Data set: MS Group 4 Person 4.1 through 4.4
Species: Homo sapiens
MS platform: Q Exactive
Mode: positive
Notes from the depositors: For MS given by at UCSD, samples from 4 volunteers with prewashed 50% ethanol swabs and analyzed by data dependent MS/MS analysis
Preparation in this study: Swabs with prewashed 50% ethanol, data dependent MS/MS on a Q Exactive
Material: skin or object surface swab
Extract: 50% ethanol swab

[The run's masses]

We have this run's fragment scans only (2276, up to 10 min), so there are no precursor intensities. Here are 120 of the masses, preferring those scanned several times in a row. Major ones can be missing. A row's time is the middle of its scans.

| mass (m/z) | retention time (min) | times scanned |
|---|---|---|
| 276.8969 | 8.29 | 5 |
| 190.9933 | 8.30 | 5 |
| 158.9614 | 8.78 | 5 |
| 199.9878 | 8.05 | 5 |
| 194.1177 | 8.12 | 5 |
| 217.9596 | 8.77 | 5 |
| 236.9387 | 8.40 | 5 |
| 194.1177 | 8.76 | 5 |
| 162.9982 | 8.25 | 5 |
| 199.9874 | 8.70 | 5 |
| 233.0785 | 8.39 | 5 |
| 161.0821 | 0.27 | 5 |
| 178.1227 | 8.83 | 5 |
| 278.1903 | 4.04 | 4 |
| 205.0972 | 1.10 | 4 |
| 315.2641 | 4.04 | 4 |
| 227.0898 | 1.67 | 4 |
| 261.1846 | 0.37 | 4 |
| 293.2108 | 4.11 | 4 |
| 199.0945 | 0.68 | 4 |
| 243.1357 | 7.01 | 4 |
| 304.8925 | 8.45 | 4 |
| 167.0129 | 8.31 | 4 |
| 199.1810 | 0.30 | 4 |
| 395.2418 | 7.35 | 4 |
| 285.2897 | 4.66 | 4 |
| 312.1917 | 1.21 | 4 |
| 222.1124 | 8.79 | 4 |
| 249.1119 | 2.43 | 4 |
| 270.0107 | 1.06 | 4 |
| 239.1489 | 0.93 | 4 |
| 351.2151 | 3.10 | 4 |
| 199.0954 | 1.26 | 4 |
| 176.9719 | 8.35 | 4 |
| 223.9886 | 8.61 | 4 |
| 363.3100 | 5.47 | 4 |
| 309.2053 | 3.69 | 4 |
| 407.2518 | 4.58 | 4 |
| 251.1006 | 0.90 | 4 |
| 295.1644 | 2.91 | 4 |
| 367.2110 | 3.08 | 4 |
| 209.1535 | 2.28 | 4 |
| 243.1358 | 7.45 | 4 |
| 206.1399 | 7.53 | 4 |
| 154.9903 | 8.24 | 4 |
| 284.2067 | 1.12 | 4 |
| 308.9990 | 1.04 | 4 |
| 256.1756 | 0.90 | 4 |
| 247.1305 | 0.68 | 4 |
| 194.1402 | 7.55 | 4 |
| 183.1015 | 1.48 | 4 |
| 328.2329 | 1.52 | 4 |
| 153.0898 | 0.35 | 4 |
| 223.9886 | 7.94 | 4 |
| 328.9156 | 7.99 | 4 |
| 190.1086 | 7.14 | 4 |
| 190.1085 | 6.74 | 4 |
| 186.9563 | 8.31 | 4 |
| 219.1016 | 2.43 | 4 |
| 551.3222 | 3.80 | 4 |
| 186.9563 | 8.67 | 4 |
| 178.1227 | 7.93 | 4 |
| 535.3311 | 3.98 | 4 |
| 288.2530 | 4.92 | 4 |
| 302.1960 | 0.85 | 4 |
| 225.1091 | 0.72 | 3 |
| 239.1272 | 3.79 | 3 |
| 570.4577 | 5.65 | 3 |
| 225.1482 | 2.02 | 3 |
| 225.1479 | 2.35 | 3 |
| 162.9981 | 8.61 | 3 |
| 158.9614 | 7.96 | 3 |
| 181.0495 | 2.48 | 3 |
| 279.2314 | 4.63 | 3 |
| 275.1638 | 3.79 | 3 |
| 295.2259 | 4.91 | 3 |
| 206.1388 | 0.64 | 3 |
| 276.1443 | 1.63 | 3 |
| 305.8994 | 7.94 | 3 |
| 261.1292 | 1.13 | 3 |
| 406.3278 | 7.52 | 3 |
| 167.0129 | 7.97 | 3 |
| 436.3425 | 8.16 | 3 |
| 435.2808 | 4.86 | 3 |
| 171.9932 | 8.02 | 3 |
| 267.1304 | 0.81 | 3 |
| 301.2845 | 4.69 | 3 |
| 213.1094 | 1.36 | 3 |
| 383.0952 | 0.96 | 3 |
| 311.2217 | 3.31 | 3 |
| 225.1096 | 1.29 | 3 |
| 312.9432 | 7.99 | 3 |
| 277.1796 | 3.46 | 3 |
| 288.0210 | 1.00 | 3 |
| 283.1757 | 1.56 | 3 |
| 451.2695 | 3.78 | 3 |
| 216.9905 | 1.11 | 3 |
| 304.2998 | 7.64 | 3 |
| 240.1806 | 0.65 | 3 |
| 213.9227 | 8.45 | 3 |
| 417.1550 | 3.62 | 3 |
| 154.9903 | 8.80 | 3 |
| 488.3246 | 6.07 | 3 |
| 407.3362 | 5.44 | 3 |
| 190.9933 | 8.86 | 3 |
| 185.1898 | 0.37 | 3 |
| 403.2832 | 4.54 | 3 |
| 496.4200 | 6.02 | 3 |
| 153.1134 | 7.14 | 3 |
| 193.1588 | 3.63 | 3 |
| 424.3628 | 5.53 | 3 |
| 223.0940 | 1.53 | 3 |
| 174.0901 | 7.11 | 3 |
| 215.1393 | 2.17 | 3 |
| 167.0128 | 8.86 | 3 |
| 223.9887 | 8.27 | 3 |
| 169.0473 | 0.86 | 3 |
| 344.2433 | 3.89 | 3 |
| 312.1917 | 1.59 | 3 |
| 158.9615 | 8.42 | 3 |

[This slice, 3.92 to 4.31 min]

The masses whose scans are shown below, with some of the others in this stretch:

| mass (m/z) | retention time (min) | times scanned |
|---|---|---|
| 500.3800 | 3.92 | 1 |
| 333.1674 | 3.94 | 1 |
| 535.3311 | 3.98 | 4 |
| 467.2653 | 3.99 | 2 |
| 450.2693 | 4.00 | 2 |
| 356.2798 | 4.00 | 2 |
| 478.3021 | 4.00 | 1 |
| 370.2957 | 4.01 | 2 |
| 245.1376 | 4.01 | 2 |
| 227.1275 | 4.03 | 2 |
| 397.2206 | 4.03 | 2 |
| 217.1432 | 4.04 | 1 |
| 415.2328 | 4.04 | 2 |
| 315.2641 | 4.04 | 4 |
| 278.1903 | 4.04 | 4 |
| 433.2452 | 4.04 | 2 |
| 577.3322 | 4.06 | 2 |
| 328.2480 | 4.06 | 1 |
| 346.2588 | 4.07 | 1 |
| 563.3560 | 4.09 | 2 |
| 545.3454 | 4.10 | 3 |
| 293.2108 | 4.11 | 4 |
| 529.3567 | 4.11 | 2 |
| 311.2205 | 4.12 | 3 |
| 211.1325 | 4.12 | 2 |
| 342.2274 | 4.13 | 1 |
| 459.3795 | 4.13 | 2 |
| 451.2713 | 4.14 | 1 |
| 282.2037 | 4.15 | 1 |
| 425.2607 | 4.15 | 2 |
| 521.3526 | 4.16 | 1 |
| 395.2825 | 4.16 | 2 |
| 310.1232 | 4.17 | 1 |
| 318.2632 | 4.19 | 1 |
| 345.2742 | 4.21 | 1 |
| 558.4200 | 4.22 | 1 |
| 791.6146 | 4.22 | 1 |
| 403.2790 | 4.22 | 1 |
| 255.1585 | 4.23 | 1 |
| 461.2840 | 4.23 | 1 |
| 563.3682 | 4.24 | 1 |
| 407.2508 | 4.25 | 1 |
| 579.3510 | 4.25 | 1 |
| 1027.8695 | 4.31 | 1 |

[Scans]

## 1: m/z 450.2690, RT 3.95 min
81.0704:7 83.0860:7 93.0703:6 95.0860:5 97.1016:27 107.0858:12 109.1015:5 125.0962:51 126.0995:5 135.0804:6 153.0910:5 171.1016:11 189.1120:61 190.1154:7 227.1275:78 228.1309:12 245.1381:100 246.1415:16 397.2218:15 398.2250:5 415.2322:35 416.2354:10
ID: Best ion formula, uncertain: C21H40NO9+.
Peak formulas, by exact mass: m/z 81.0704 C6H9+; m/z 83.0860 C6H11+; m/z 93.0703 C7H9+; m/z 95.0860 C7H11+; m/z 97.1016 C7H13+; m/z 107.0858 C8H11+; m/z 109.1015 C8H13+; m/z 125.0962 C8H13O+; m/z 135.0804 C9H11O+; m/z 153.0910 C9H13O2+; m/z 171.1016 C9H15O3+; m/z 189.1120 C9H17O4+; m/z 227.1275 C12H19O4+; m/z 245.1381 C12H21O5+; m/z 397.2218 C21H33O7+ (2 H2O + NH3 lost); m/z 415.2322 C21H35O8+ (H2O + NH3 lost)

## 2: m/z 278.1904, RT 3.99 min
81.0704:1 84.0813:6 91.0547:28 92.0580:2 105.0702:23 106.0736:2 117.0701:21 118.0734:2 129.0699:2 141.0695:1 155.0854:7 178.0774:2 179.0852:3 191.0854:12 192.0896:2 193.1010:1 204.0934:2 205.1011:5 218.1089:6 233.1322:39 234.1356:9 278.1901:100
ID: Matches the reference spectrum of Amitriptyline. Formula C20H23N, ion [M+H]+, structure CN(C)CCC=C1c2ccccc2CCc2ccccc21.
Peak formulas, by exact mass: m/z 84.0813 C5H10N+; m/z 91.0547 C7H7+ benzyl/tropylium; m/z 105.0702 C8H9+; m/z 117.0701 C9H9+; m/z 129.0699 C10H9+; m/z 141.0695 C11H9+; m/z 155.0854 C12H11+; m/z 179.0852 C14H11+ (C6H13N lost); m/z 191.0854 C15H11+ (C5H13N lost); m/z 193.1010 C15H13+ (C5H11N lost); m/z 205.1011 C16H13+ (*C=C1c2ccccc2CCc2ccccc21); m/z 218.1089 C17H14+•; m/z 233.1322 C18H17+ (C2H7N lost); m/z 278.1901 C20H24N+ (precursor)

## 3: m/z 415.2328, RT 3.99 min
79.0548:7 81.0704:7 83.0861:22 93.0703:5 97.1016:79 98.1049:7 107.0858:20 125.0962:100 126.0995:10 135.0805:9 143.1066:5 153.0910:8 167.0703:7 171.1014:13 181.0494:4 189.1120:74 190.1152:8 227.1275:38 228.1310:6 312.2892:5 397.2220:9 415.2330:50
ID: Composition C21H35O8+; not identified further. Estimated probability 0.94.
Peak formulas, by exact mass: m/z 79.0548 C6H7+; m/z 81.0704 C6H9+; m/z 83.0861 C6H11+; m/z 93.0703 C7H9+; m/z 97.1016 C7H13+; m/z 107.0858 C8H11+; m/z 125.0962 C8H13O+; m/z 135.0805 C9H11O+; m/z 143.1066 C8H15O2+; m/z 153.0910 C9H13O2+; m/z 167.0703 C9H11O3+; m/z 171.1014 C9H15O3+; m/z 189.1120 C9H17O4+; m/z 227.1275 C12H19O4+; m/z 397.2220 C21H33O7+ (H2O lost); m/z 415.2330 C21H35O8+ (precursor)

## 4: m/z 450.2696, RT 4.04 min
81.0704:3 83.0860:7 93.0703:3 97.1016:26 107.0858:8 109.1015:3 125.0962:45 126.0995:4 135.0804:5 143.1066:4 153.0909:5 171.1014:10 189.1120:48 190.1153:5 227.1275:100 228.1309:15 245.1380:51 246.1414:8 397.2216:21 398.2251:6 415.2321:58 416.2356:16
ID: Best ion formula, uncertain: C21H40NO9+.
Peak formulas, by exact mass: m/z 83.0860 C6H11+; m/z 97.1016 C7H13+; m/z 107.0858 C8H11+; m/z 125.0962 C8H13O+; m/z 135.0804 C9H11O+; m/z 153.0909 C9H13O2+; m/z 171.1014 C9H15O3+; m/z 189.1120 C9H17O4+; m/z 227.1275 C12H19O4+; m/z 245.1380 C12H21O5+; m/z 397.2216 C21H33O7+ (2 H2O + NH3 lost); m/z 415.2321 C21H35O8+ (H2O + NH3 lost)

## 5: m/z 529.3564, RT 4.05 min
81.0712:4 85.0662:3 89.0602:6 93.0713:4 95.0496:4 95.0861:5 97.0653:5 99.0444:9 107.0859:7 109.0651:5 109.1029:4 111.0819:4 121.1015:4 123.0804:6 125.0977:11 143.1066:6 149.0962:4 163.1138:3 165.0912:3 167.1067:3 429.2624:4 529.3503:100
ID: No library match. No formula scored well. By mass alone: 149.0962 C10H13O+, 123.0804 C8H11O+, 121.1015 C9H13+, 109.0651 C7H9O+, 107.0859 C8H11+, 99.0444 C5H7O2+, 97.0653 C6H9O+, 95.0861 C7H11+, 95.0496 C6H7O+, 89.0602 C4H9O2+. Possible markers: 89.0602 (polyethylene glycol unit).

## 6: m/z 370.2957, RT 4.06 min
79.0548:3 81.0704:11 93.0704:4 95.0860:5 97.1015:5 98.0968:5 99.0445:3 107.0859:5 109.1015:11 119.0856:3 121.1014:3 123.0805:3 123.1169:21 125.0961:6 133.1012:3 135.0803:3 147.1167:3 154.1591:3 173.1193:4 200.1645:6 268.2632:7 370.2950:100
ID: Best ion formula, uncertain: C21H40NO4+. Estimated probability 0.79.
Peak formulas, by exact mass: m/z 79.0548 C6H7+; m/z 81.0704 C6H9+; m/z 93.0704 C7H9+; m/z 95.0860 C7H11+; m/z 97.1015 C7H13+; m/z 98.0968 C6H12N+; m/z 99.0445 C5H7O2+; m/z 107.0859 C8H11+; m/z 109.1015 C8H13+; m/z 119.0856 C9H11+; m/z 121.1014 C9H13+; m/z 123.0805 C8H11O+; m/z 123.1169 C9H15+; m/z 125.0961 C8H13O+; m/z 133.1012 C10H13+; m/z 135.0803 C9H11O+; m/z 147.1167 C11H15+; m/z 154.1591 C10H20N+; m/z 173.1193 C12H15N+•; m/z 200.1645 C11H22NO2+; m/z 268.2632 C17H34NO+; m/z 370.2950 C21H40NO4+ (precursor)

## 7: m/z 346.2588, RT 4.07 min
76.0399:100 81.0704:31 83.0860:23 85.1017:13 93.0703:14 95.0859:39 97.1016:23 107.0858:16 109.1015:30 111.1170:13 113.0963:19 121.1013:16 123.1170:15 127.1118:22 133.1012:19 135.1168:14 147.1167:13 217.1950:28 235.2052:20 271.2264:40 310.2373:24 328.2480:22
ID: C18H36NO5+; most likely C18H35NO5 as [M+H]+. No structure assigned. Estimated probability 0.99.
Peak formulas, by exact mass: m/z 76.0399 C2H6NO2+; m/z 81.0704 C6H9+; m/z 83.0860 C6H11+; m/z 85.1017 C6H13+; m/z 93.0703 C7H9+; m/z 95.0859 C7H11+; m/z 97.1016 C7H13+; m/z 107.0858 C8H11+; m/z 109.1015 C8H13+; m/z 111.1170 C8H15+; m/z 113.0963 C7H13O+; m/z 121.1013 C9H13+; m/z 123.1170 C9H15+; m/z 127.1118 C8H15O+; m/z 133.1012 C10H13+; m/z 135.1168 C10H15+; m/z 147.1167 C11H15+; m/z 217.1950 C16H25+; m/z 235.2052 C16H27O+; m/z 271.2264 C16H31O3+ (C2H5NO2 lost); m/z 310.2373 C18H32NO3+ (2 H2O lost); m/z 328.2480 C18H34NO4+ (H2O lost)

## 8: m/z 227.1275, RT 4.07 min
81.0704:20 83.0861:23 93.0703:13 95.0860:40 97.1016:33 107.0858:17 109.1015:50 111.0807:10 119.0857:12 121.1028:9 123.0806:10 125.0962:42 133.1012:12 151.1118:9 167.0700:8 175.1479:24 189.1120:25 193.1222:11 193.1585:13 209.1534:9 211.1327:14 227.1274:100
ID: Composition C12H19O4+; not identified further. Possibly formed in the source. Estimated probability 0.99.
Peak formulas, by exact mass: m/z 81.0704 C6H9+; m/z 83.0861 C6H11+; m/z 93.0703 C7H9+; m/z 95.0860 C7H11+; m/z 97.1016 C7H13+; m/z 107.0858 C8H11+; m/z 109.1015 C8H13+; m/z 111.0807 C7H11O+; m/z 119.0857 C9H11+; m/z 123.0806 C8H11O+; m/z 125.0962 C8H13O+; m/z 133.1012 C10H13+ (C2H6O4 lost); m/z 151.1118 C10H15O+ (C2H4O3 lost); m/z 167.0700 C9H11O3+ (C3H8O lost); m/z 189.1120 C9H17O4+ (C3H2 lost); m/z 227.1274 C12H19O4+ (precursor)

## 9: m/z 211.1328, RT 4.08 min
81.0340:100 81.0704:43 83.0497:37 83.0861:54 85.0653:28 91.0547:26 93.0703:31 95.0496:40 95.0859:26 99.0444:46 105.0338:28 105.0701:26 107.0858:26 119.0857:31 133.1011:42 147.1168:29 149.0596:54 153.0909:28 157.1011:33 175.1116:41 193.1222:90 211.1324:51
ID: Composition C12H19O3+; not identified further. Estimated probability 1.00.
Peak formulas, by exact mass: m/z 81.0340 C5H5O+; m/z 81.0704 C6H9+; m/z 83.0497 C5H7O+; m/z 83.0861 C6H11+; m/z 85.0653 C5H9O+; m/z 91.0547 C7H7+; m/z 93.0703 C7H9+; m/z 95.0496 C6H7O+; m/z 95.0859 C7H11+; m/z 99.0444 C5H7O2+; m/z 105.0338 C7H5O+; m/z 105.0701 C8H9+; m/z 107.0858 C8H11+; m/z 119.0857 C9H11+ (C3H8O3 lost); m/z 133.1011 C10H13+ (C2H6O3 lost); m/z 147.1168 C11H15+ (CH2O2 + H2O lost); m/z 149.0596 C9H9O2+; m/z 153.0909 C9H13O2+ (C3H6O lost); m/z 157.1011 C12H13+ (3 H2O lost); m/z 175.1116 C12H15O+ (2 H2O lost); m/z 193.1222 C12H17O2+ (H2O lost); m/z 211.1324 C12H19O3+ (precursor)

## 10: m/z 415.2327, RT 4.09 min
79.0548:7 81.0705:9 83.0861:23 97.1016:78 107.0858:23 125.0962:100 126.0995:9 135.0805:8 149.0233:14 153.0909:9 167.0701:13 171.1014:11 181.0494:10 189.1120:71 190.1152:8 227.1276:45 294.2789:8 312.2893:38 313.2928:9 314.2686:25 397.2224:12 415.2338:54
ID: Composition C21H35O8+; not identified further. Estimated probability 0.94.
Peak formulas, by exact mass: m/z 79.0548 C6H7+; m/z 81.0705 C6H9+; m/z 83.0861 C6H11+; m/z 97.1016 C7H13+; m/z 107.0858 C8H11+; m/z 125.0962 C8H13O+; m/z 135.0805 C9H11O+; m/z 149.0233 C8H5O3+; m/z 153.0909 C9H13O2+; m/z 167.0701 C9H11O3+; m/z 171.1014 C9H15O3+; m/z 181.0494 C9H9O4+; m/z 189.1120 C9H17O4+; m/z 227.1276 C12H19O4+; m/z 397.2224 C21H33O7+ (H2O lost); m/z 415.2338 C21H35O8+ (precursor)

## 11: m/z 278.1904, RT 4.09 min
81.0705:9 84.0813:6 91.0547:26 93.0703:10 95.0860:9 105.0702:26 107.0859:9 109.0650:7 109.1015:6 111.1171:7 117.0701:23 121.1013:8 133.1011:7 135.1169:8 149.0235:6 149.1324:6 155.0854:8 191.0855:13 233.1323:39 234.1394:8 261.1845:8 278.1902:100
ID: Composition C20H24N+; not identified further. Estimated probability 1.00. Class: Dibenzocycloheptenes.
Peak formulas, by exact mass: m/z 81.0705 C6H9+; m/z 84.0813 C5H10N+; m/z 91.0547 C7H7+; m/z 93.0703 C7H9+; m/z 95.0860 C7H11+; m/z 105.0702 C8H9+; m/z 107.0859 C8H11+; m/z 109.1015 C8H13+; m/z 111.1171 C8H15+; m/z 117.0701 C9H9+; m/z 121.1013 C9H13+; m/z 133.1011 C10H13+; m/z 135.1169 C10H15+; m/z 149.1324 C11H17+; m/z 155.0854 C12H11+; m/z 191.0855 C15H11+ (C5H13N lost); m/z 233.1323 C18H17+ (C2H7N lost); m/z 278.1902 C20H24N+ (precursor)

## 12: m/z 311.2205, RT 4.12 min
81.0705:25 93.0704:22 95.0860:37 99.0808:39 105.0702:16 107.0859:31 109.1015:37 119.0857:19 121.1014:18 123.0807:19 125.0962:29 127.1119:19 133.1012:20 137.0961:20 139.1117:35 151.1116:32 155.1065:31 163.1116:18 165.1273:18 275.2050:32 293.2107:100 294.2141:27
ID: Best ion formula, uncertain: C18H31O4+. Possibly formed in the source. Estimated probability 0.59.
Peak formulas, by exact mass: m/z 81.0705 C6H9+; m/z 93.0704 C7H9+; m/z 95.0860 C7H11+; m/z 99.0808 C6H11O+; m/z 105.0702 C8H9+; m/z 107.0859 C8H11+; m/z 109.1015 C8H13+; m/z 119.0857 C9H11+; m/z 121.1014 C9H13+; m/z 123.0807 C8H11O+; m/z 125.0962 C8H13O+; m/z 127.1119 C8H15O+; m/z 133.1012 C10H13+; m/z 137.0961 C9H13O+; m/z 139.1117 C9H15O+; m/z 151.1116 C10H15O+; m/z 155.1065 C9H15O2+; m/z 163.1116 C11H15O+; m/z 165.1273 C11H17O+; m/z 293.2107 C18H29O3+ (H2O lost)

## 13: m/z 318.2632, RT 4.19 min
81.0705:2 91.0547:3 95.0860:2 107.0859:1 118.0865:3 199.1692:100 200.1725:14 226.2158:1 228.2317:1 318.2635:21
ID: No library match. Ranked ion formulas (unconfirmed): C17H36NO4+, score 0.85.

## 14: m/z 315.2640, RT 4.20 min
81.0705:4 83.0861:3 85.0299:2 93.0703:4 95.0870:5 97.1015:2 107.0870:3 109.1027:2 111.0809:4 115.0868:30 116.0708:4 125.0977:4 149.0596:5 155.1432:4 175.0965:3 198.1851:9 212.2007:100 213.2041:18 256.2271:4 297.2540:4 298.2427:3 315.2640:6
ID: [M+H]+ of C17H34N2O3; best candidate, uncertain: 2-[3-(decanoylamino)propyl-dimethylazaniumyl]acetate, CCCCCCCCCC(=O)NCCC[N+](C)(C)CC(=O)[O-]. Estimated probability 0.62.
Peak formulas, by exact mass: m/z 81.0705 C6H9+; m/z 93.0703 C7H9+; m/z 115.0868 C5H11N2O+; m/z 116.0708 C5H10NO2+; m/z 149.0596 C9H9O2+; m/z 155.1432 C10H19O+; m/z 198.1851 C12H24NO+; m/z 212.2007 C13H26NO+; m/z 315.2640 C17H35N2O3+ (precursor)
Possible structures for C17H34N2O3 [M+H]+ (probability): 2-[3-(decanoylamino)propyl-dimethylazaniumyl]acetate, CCCCCCCCCC(=O)NCCC[N+](C)(C)CC(=O)[O-], p=62%; something else, p=38%

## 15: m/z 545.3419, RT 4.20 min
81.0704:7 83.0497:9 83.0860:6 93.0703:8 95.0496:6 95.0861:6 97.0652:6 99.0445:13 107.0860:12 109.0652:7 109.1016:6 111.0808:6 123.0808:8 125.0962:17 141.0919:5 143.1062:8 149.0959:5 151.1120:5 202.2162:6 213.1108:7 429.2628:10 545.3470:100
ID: Best ion formula, uncertain: C30H50NaO7+. A better scan would help confirm this. Estimated probability 0.61.
Peak formulas, by exact mass: m/z 81.0704 C6H9+; m/z 83.0497 C5H7O+; m/z 83.0860 C6H11+; m/z 93.0703 C7H9+; m/z 95.0496 C6H7O+; m/z 95.0861 C7H11+; m/z 97.0652 C6H9O+; m/z 99.0445 C5H7O2+; m/z 107.0860 C8H11+; m/z 109.0652 C7H9O+; m/z 109.1016 C8H13+; m/z 111.0808 C7H11O+; m/z 123.0808 C8H11O+; m/z 125.0962 C8H13O+; m/z 141.0919 C8H13O2+; m/z 143.1062 C8H15O2+; m/z 149.0959 C10H13O+; m/z 151.1120 C10H15O+; m/z 213.1108 C9H18NaO4+; m/z 429.2628 C24H38NaO5+; m/z 545.3470 C30H50NaO7+ (precursor)

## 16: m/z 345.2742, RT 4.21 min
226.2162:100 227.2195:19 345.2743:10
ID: Likely CCCCCCCCCCCC(=O)NCCN(CCO)CC(=O)O or a close isomer (C18H36N2O4, [M+H]+). Estimated probability 0.70.
Peak formulas, by exact mass: m/z 226.2162 C14H28NO+; m/z 345.2743 C18H37N2O4+ (precursor)

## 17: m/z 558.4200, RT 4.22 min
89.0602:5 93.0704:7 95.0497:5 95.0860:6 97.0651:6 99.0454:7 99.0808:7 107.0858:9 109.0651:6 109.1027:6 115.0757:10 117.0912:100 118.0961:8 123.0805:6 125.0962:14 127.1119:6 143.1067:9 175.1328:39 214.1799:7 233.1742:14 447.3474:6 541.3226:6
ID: [M+NH4]+ of C27H56O10, probably PPG (9), CC(O)COC(C)COC(C)COC(C)COC(C)COC(C)COC(C)COC(C)COC(C)CO. Estimated probability 0.82.
Peak formulas, by exact mass: m/z 89.0602 C4H9O2+ (*COC(C)CO); m/z 93.0704 C7H9+; m/z 95.0497 C6H7O+; m/z 95.0860 C7H11+; m/z 97.0651 C6H9O+; m/z 99.0808 C6H11O+; m/z 107.0858 C8H11+; m/z 109.0651 C7H9O+; m/z 115.0757 C6H11O2+; m/z 117.0912 C6H13O2+; m/z 123.0805 C8H11O+; m/z 125.0962 C8H13O+; m/z 127.1119 C8H15O+; m/z 143.1067 C8H15O2+; m/z 175.1328 C9H19O3+; m/z 214.1799 C12H24NO2+; m/z 233.1742 C12H25O4+
Possible structures for C27H56O10 [M+NH4]+ (probability): PPG (9), CC(O)COC(C)COC(C)COC(C)COC(C)COC(C)COC(C)COC(C)COC(C)CO, p=82%; something else, p=18%

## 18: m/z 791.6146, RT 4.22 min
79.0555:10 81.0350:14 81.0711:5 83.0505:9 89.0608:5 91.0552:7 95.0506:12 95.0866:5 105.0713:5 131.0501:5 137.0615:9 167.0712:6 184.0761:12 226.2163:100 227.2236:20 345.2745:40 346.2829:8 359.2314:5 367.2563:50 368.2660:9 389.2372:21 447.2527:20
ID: Best ion formula, uncertain: C46H83N2O8+. Estimated probability 0.59.
Peak formulas, by exact mass: m/z 91.0552 C7H7+; m/z 95.0866 C7H11+; m/z 131.0501 C9H7O+; m/z 167.0712 C9H11O3+; m/z 184.0761 C12H10NO+; m/z 226.2163 C14H28NO+; m/z 345.2745 C18H37N2O4+; m/z 368.2660 C17H38NO7+; m/z 389.2372 C26H31NO2+•

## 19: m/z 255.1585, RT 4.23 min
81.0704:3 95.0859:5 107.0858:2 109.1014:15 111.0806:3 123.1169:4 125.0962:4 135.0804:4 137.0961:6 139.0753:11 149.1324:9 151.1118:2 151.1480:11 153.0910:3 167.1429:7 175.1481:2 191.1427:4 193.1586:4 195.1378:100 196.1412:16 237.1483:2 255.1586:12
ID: Composition C14H23O4+; not identified further. Estimated probability 0.99.
Peak formulas, by exact mass: m/z 95.0859 C7H11+; m/z 109.1014 C8H13+; m/z 125.0962 C8H13O+; m/z 137.0961 C9H13O+; m/z 139.0753 C8H11O2+; m/z 149.1324 C11H17+; m/z 151.1480 C11H19+; m/z 167.1429 C11H19O+ (C3H4O3 lost); m/z 195.1378 C12H19O2+ (C2H4O2 lost); m/z 255.1586 C14H23O4+ (precursor)

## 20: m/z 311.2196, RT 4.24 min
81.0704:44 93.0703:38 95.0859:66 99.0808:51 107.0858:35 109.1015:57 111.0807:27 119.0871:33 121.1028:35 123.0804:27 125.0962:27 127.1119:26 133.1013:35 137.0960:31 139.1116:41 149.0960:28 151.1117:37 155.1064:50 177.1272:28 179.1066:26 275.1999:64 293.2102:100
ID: Composition C18H31O4+; not identified further. Estimated probability 1.00.
Peak formulas, by exact mass: m/z 81.0704 C6H9+; m/z 93.0703 C7H9+; m/z 95.0859 C7H11+; m/z 99.0808 C6H11O+; m/z 107.0858 C8H11+; m/z 109.1015 C8H13+; m/z 111.0807 C7H11O+; m/z 123.0804 C8H11O+; m/z 125.0962 C8H13O+; m/z 127.1119 C8H15O+; m/z 133.1013 C10H13+; m/z 137.0960 C9H13O+; m/z 139.1116 C9H15O+; m/z 149.0960 C10H13O+; m/z 151.1117 C10H15O+; m/z 155.1064 C9H15O2+; m/z 177.1272 C12H17O+; m/z 179.1066 C11H15O2+; m/z 275.1999 C18H27O2+ (2 H2O lost); m/z 293.2102 C18H29O3+ (H2O lost)

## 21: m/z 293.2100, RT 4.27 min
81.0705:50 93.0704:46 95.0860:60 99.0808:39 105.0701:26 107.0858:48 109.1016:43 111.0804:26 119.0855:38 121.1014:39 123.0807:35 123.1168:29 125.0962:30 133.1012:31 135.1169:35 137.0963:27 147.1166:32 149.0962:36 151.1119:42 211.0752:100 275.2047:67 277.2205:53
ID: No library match. No formula scored well. By mass alone: 151.1119 C10H15O+, 149.0962 C10H13O+, 147.1166 C11H15+, 137.0963 C9H13O+, 135.1169 C10H15+, 133.1012 C10H13+, 125.0962 C8H13O+, 123.1168 C9H15+, 123.0807 C8H11O+, 121.1014 C9H13+, 119.0855 C9H11+, 111.0804 C7H11O+, 109.1016 C8H13+, 107.0858 C8H11+, 105.0701 C8H9+, 99.0808 C6H11O+, 95.0860 C7H11+, 93.0704 C7H9+, 81.0705 C6H9+.

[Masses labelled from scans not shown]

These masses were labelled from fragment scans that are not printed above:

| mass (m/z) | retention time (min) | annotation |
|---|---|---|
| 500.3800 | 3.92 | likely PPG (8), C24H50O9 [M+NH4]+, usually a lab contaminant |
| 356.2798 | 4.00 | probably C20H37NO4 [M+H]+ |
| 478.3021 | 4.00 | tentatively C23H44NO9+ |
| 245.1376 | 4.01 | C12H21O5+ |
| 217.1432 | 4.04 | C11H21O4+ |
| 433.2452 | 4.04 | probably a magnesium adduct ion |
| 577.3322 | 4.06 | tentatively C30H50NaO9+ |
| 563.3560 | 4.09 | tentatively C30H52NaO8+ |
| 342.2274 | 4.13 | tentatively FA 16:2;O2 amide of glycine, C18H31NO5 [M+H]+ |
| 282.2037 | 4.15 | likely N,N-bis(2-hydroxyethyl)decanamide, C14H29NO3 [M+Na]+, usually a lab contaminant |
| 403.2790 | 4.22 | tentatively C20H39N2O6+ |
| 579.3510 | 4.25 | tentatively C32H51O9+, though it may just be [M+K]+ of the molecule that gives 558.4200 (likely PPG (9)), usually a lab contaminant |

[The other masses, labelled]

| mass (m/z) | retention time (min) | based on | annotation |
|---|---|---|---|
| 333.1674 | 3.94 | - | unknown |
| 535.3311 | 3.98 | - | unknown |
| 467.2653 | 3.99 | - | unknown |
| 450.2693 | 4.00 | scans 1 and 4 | tentatively C21H40NO9+ |
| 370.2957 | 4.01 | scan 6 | tentatively C21H40NO4+ |
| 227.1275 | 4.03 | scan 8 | C12H19O4+ |
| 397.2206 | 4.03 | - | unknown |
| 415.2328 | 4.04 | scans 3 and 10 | C21H35O8+ |
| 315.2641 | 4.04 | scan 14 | tentatively 2-[3-(decanoylamino)propyl-dimethylazaniumyl]acetate, C17H34N2O3 [M+H]+, usually a lab contaminant |
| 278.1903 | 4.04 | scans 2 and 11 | putatively Amitriptyline, C20H23N [M+H]+ |
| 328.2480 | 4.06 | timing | probably [M+H-H2O]+ of the molecule that gives 346.2588 (C18H35NO5) |
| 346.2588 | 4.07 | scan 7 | probably C18H35NO5 [M+H]+ |
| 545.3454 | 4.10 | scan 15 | tentatively C30H50NaO7+ |
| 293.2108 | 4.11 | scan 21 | unknown |
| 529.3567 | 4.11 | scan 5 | unknown |
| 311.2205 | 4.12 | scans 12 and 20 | tentatively C18H31O4+ |
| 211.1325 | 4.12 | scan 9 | C12H19O3+ |
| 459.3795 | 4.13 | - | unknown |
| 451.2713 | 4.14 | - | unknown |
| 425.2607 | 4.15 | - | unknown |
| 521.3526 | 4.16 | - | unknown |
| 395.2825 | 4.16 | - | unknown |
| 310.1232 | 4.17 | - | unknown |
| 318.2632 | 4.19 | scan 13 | unknown |
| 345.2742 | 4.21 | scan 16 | likely CCCCCCCCCCCC(=O)NCCN(CCO)CC(=O)O or an isomer, C18H36N2O4 [M+H]+, usually a lab contaminant |
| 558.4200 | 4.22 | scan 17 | likely PPG (9), C27H56O10 [M+NH4]+, usually a lab contaminant |
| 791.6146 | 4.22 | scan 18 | tentatively C46H83N2O8+ |
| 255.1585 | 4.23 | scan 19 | C14H23O4+ |
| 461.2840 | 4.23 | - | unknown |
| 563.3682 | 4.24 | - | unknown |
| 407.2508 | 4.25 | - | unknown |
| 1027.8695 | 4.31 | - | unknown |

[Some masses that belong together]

- At 4.07 min, 2 masses probably come from one molecule, C18H35NO5: 346.2588 [M+H]+ and 328.2480 [M+H-H2O]+.